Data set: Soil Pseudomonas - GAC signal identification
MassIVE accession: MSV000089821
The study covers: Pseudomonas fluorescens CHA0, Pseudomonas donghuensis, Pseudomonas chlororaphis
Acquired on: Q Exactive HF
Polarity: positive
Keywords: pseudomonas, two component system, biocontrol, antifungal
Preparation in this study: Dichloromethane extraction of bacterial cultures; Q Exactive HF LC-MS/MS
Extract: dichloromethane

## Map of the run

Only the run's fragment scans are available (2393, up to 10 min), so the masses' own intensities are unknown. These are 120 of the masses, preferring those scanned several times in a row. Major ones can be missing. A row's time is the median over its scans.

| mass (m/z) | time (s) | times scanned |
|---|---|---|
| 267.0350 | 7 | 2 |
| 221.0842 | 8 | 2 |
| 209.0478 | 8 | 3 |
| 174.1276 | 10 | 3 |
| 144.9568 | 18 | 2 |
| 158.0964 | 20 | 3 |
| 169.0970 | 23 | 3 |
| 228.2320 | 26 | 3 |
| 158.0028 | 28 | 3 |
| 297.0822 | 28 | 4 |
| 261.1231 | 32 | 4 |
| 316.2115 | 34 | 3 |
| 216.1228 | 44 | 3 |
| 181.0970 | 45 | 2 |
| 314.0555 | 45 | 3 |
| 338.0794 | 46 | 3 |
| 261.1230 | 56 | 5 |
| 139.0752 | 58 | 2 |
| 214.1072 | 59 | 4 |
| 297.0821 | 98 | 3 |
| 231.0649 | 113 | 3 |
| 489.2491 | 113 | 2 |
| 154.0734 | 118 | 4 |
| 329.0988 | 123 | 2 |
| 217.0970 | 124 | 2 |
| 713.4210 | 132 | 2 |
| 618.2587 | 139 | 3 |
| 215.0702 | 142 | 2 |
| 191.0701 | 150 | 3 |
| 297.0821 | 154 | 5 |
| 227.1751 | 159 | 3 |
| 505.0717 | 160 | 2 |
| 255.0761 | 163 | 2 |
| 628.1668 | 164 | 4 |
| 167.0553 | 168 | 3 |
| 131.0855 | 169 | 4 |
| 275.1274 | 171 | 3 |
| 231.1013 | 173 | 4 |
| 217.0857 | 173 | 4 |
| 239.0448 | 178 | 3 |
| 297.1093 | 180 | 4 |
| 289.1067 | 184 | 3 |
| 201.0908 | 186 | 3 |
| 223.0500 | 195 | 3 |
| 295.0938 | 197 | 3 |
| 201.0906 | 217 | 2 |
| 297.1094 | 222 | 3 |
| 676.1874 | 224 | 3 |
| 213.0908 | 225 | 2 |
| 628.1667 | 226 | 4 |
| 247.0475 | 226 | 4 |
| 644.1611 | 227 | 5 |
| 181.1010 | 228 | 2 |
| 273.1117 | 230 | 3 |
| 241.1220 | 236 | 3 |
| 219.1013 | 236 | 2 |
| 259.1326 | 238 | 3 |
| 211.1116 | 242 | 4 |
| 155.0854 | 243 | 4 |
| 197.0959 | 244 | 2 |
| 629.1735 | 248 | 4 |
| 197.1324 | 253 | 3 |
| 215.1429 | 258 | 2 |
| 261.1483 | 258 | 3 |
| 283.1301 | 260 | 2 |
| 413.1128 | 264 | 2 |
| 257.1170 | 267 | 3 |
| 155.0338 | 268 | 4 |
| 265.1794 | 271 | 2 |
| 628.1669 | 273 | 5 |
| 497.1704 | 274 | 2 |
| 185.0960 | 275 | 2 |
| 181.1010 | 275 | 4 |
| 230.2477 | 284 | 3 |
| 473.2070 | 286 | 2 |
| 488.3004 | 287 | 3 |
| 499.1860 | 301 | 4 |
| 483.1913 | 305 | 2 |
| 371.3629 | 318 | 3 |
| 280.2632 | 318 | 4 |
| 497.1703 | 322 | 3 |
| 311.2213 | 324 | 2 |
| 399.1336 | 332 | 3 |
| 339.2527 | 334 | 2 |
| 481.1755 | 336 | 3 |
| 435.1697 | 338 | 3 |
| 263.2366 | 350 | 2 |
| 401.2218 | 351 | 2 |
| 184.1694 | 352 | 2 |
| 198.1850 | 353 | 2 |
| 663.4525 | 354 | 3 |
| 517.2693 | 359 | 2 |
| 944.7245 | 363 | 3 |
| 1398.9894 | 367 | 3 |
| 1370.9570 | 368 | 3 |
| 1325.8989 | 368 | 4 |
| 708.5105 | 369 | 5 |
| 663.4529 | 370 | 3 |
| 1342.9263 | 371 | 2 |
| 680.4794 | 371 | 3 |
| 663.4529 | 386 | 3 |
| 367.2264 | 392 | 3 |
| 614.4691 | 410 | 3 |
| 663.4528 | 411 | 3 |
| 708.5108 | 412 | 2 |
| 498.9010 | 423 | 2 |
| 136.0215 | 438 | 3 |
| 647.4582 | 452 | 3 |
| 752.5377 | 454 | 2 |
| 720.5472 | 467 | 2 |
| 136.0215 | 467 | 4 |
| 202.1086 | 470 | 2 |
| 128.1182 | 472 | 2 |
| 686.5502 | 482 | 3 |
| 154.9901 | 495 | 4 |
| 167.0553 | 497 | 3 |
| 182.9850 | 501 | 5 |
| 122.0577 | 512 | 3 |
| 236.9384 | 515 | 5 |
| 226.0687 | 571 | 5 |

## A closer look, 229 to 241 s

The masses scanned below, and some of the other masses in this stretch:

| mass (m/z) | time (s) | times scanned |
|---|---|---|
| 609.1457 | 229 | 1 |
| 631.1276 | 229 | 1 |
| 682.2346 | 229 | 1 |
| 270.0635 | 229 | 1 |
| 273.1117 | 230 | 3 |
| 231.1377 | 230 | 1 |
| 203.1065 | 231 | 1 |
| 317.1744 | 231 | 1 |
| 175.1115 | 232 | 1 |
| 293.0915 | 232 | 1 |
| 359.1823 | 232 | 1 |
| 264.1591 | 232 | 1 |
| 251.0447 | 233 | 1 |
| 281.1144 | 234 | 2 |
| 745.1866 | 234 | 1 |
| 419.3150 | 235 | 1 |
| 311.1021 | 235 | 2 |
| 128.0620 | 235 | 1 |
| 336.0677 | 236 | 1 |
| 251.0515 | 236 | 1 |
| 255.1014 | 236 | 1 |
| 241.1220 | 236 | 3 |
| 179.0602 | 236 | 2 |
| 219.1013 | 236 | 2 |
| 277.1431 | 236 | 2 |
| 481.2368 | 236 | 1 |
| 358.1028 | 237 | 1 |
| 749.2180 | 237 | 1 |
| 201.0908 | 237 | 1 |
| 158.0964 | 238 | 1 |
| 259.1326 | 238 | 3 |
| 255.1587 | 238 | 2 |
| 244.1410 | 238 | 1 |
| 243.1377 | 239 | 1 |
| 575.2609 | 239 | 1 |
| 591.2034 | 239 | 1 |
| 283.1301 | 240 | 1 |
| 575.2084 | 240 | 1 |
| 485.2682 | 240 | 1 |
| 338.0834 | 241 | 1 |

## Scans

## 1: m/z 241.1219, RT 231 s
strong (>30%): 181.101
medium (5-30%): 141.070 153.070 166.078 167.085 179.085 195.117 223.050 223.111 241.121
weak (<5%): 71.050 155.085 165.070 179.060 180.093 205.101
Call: Ion formula C16H17O2+; adduct and structure open.
Assigned peaks:
  141.070 C11H9+
  153.070 C12H9+ loss of C4H8O2
  165.070 C13H9+ loss of C3H8O2
  166.078 C13H10+•
  167.085 C13H11+ loss of C3H6O2
  179.085 C14H11+ loss of C2H6O2
  181.101 C14H13+ loss of C2H4O2
  195.117 C15H15+ loss of CH2O2
  223.111 C16H15O+ loss of H2O
  241.121 C16H17O2+ precursor

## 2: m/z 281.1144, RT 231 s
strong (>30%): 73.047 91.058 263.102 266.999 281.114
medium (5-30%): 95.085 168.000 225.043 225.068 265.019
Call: Ion formula C16H18NaO3+; adduct and structure open. Another ion of the same compound would help confirm this. Much of the strong signal is not assigned to this ion.

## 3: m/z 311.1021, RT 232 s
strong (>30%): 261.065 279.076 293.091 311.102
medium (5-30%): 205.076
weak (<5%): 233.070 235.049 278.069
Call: Likely formula C17H14N2O4 ([M+H]+, ion C17H15N2O4+).
Assigned peaks:
  205.076 C14H9N2+
  261.065 C16H9N2O2+
  279.076 C16H11N2O3+ loss of CH4O
  293.091 C17H13N2O3+ loss of H2O
  311.102 C17H15N2O4+ precursor
Possible structures for C17H14N2O4 [M+H]+ (probability):
  COC(=O)C(C)c1cccc2nc3c(C(=O)O)cccc3nc12 (in silico): 14%
  COc1cc(C=Cc2nc3c(C(=O)O)cccc3[nH]2)ccc1O: 10%
  something else: 76%

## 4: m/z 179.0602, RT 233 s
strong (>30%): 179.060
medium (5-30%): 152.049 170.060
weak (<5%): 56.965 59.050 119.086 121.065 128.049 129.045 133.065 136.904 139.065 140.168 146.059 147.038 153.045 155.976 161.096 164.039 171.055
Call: Ion formula C12H7N2+; adduct and structure open. May be an in-source fragment.

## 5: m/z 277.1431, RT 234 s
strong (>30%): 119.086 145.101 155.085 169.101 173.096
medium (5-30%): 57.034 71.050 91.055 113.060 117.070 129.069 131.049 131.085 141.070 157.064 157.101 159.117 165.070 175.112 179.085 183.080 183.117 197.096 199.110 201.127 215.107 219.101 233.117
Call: Ion formula C16H21O4+; adduct and structure open.
Assigned peaks:
  57.034 C3H5O+
  71.050 C4H7O+
  91.055 C7H7+
  113.060 C6H9O2+
  117.070 C9H9+
  119.086 C9H11+
  129.069 C10H9+
  131.049 C9H7O+
  131.085 C10H11+
  141.070 C11H9+
  145.101 C11H13+
  155.085 C12H11+
  157.064 C11H9O+
  157.101 C12H13+
  159.117 C12H15+
  165.070 C13H9+
  169.101 C13H13+
  173.096 C12H13O+
  175.112 C12H15O+
  179.085 C14H11+
  183.117 C14H15+ loss of C2H6O4
  197.096 C14H13O+
  201.127 C14H17O+ loss of C2H4O3
  215.107 C14H15O2+ loss of C2H6O2
  219.101 C13H15O3+ loss of C3H6O
  233.117 C14H17O3+ loss of C2H4O

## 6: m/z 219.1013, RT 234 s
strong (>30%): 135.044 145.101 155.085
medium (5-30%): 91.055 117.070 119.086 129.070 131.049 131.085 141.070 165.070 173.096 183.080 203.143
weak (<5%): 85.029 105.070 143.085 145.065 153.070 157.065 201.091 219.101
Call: Ion formula C13H15O3+; adduct and structure open.
Assigned peaks:
  91.055 C7H7+
  117.070 C9H9+
  119.086 C9H11+
  129.070 C10H9+ loss of C3H6O3
  131.049 C9H7O+ loss of C4H8O2
  131.085 C10H11+ loss of C3H4O3
  135.044 C8H7O2+ loss of C5H8O
  141.070 C11H9+ loss of C2H6O3
  145.101 C11H13+ loss of C2H2O3
  155.085 C12H11+ loss of CH2O2 + H2O
  165.070 C13H9+ loss of 3 H2O
  173.096 C12H13O+ loss of CH2O2
  183.080 C13H11O+ loss of 2 H2O
  219.101 C13H15O3+ precursor

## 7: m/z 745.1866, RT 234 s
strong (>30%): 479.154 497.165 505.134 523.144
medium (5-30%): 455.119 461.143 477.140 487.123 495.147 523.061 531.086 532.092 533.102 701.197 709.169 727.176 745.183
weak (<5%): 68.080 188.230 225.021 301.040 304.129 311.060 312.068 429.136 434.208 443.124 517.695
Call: Level 4: C27H30F2N8O15 | [M+H]+.
Assigned peaks:
  701.197 C26H31F2N8O13+ loss of CO2
  709.169 C27H27F2N8O13+ loss of 2 H2O
  727.176 C27H29F2N8O14+ loss of H2O
  745.183 C27H31F2N8O15+ precursor

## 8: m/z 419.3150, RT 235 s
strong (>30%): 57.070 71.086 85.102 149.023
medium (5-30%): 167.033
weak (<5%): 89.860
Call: Likely formula C26H42O4 ([M+H]+, ion C26H43O4+). Likely class: Benzene and substituted derivatives.
Assigned peaks:
  57.070 C4H9+
  71.086 C5H11+
  85.102 C6H13+
  149.023 C8H5O3+

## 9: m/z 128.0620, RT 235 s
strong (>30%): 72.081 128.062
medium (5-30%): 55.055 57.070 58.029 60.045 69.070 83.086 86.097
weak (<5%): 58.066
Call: No formula scored well. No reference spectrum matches.

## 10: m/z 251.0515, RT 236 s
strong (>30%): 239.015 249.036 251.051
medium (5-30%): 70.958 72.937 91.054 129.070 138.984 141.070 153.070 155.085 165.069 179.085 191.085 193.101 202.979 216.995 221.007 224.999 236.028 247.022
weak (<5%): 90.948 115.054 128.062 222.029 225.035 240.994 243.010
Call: Small ions: 91.054 C7H7+. No formula scored well. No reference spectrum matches.

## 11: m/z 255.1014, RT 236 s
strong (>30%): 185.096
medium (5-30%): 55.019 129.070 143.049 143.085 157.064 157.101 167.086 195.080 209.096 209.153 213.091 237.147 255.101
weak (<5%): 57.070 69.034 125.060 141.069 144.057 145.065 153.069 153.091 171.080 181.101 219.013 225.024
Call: Likely formula C16H14O3 ([M+H]+, ion C16H15O3+).
Assigned peaks:
  55.019 C3H3O+
  129.070 C10H9+
  143.049 C10H7O+
  143.085 C11H11+
  145.065 C10H9O+
  157.064 C11H9O+ loss of C5H6O2
  157.101 C12H13+ loss of C4H2O3
  167.086 C13H11+ loss of C3H4O3
  181.101 C14H13+ loss of C2H2O3
  185.096 C13H13O+ loss of C3H2O2
  195.080 C14H11O+ loss of C2H4O2
  209.096 C15H13O+ loss of CH2O2
  213.091 C14H13O2+ loss of C2H2O
  255.101 C16H15O3+ precursor

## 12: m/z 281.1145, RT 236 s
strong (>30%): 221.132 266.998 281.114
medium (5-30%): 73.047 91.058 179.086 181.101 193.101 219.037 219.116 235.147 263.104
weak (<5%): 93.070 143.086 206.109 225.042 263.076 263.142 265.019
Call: Ion formula C16H18NaO3+; adduct and structure open. Another ion of the same compound would help confirm this.

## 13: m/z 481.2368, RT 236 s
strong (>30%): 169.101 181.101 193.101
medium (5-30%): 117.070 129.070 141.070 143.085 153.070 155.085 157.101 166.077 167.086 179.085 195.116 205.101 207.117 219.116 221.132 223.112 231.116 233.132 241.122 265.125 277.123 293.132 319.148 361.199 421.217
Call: Losses from the precursor: C2H4O2 to 421.217. Small ions: 169.101 C13H13+, 157.101 C12H13+, 155.085 C12H11+, 143.085 C11H11+, 141.070 C11H9+, 129.070 C10H9+, 117.070 C9H9+. Candidate ion formulas, none certain: C24H37N2O6S+, score 0.49. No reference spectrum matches.

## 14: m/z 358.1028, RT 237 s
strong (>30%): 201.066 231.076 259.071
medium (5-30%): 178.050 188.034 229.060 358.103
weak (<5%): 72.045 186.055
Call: Ion formula probably C17H16N3O6+.
Assigned peaks:
  178.050 C9H8NO3+
  188.034 C10H6NO3+
  201.066 C11H9N2O2+
  229.060 C12H9N2O3+
  231.076 C12H11N2O3+
  259.071 C13H11N2O4+ loss of C4H5NO2
  358.103 C17H16N3O6+ precursor

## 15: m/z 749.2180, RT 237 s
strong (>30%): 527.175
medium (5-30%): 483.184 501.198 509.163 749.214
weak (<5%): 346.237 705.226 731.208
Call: Candidate ion formulas, none certain: C37H37N2O15+, score 0.73. If right, neutral C37H36N2O15, [M+H]+. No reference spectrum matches.

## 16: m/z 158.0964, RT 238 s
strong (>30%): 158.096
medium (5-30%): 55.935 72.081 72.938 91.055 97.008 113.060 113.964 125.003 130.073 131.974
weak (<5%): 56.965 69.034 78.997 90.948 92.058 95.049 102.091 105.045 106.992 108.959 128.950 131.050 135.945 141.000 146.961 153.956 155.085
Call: Small ions: 91.055 C7H7+. Commonly read as 91.055 (benzyl or tropylium), though other structures fit. No formula scored well. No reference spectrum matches.

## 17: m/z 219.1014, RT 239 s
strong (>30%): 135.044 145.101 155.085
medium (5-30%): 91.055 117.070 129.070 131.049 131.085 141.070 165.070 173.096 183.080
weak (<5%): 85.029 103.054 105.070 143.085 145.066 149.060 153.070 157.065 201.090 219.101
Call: Ion formula C13H15O3+; adduct and structure open.
Assigned peaks:
  91.055 C7H7+
  105.070 C8H9+
  117.070 C9H9+
  129.070 C10H9+ loss of C3H6O3
  131.049 C9H7O+ loss of C4H8O2
  131.085 C10H11+ loss of C3H4O3
  135.044 C8H7O2+ loss of C5H8O
  141.070 C11H9+ loss of C2H6O3
  143.085 C11H11+ loss of C2H4O3
  145.101 C11H13+ loss of C2H2O3
  155.085 C12H11+ loss of CH2O2 + H2O
  165.070 C13H9+ loss of 3 H2O
  173.096 C12H13O+ loss of CH2O2
  183.080 C13H11O+ loss of 2 H2O
  219.101 C13H15O3+ precursor

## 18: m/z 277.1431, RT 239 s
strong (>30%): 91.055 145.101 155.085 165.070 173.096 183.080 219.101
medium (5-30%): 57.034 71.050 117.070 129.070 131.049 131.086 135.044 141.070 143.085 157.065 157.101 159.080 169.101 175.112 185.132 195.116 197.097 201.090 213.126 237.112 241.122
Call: Ion formula C16H21O4+; adduct and structure open.
Assigned peaks:
  57.034 C3H5O+
  71.050 C4H7O+
  91.055 C7H7+
  117.070 C9H9+
  129.070 C10H9+
  131.049 C9H7O+
  131.086 C10H11+
  135.044 C8H7O2+
  141.070 C11H9+
  143.085 C11H11+
  145.101 C11H13+
  155.085 C12H11+
  157.065 C11H9O+
  157.101 C12H13+
  159.080 C11H11O+
  165.070 C13H9+
  169.101 C13H13+
  173.096 C12H13O+
  175.112 C12H15O+
  183.080 C13H11O+
  185.132 C14H17+ loss of C2H4O4
  195.116 C15H15+
  197.097 C14H13O+
  201.090 C13H13O2+ loss of C3H8O2
  219.101 C13H15O3+ loss of C3H6O
  237.112 C13H17O4+ loss of C3H4
  241.122 C16H17O2+ loss of 2 H2O

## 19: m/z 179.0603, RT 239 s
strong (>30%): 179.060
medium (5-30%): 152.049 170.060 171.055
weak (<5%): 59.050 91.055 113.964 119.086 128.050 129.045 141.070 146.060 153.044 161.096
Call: Ion formula C12H7N2+; adduct and structure open. May be an in-source fragment.

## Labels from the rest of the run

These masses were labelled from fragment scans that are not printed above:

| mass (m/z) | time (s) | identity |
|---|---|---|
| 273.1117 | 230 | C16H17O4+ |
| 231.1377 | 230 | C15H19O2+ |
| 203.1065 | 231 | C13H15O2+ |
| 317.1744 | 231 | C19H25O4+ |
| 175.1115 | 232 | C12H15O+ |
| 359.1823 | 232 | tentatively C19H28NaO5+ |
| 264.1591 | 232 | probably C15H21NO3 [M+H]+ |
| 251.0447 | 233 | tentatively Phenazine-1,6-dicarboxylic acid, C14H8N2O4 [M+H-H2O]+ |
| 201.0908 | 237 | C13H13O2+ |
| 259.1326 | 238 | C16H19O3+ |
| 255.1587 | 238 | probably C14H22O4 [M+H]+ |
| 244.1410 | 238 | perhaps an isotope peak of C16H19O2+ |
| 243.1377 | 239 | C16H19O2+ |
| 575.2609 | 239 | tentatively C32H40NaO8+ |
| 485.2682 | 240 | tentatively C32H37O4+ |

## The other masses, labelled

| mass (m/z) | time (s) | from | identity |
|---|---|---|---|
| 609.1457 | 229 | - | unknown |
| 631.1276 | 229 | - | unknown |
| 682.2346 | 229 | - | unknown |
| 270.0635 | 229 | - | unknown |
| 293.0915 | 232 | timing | probably [M+H-H2O]+ of the molecule that gives 311.1021 (C17H14N2O4) |
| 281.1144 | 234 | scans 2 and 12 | probably C16H18NaO3+ (the spectrum may be mixed) |
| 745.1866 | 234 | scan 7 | probably C27H30F2N8O15 [M+H]+ |
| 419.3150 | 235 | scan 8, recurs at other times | probably C26H42O4 [M+H]+ (perhaps background, or a peak's tail) |
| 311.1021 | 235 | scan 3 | probably C17H14N2O4 [M+H]+ |
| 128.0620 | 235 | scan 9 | unknown |
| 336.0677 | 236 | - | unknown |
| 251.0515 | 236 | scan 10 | unknown |
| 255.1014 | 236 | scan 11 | probably C16H14O3 [M+H]+ |
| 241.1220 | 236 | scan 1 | C16H17O2+ |
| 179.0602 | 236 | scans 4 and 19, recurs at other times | probably C12H7N2+ (perhaps background, or a peak's tail) |
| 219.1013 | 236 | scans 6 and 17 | C13H15O3+ |
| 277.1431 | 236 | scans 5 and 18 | C16H21O4+ |
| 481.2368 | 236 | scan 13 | unknown |
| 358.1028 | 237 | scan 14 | tentatively C17H16N3O6+ |
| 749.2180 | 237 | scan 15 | unknown |
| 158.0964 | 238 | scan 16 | unknown |
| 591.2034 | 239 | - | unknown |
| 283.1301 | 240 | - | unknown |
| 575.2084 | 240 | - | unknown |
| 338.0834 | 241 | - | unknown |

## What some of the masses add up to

- At 235 s, 2 masses probably come from one molecule, C17H14N2O4: 311.1021 [M+H]+ and 293.0915 [M+H-H2O]+.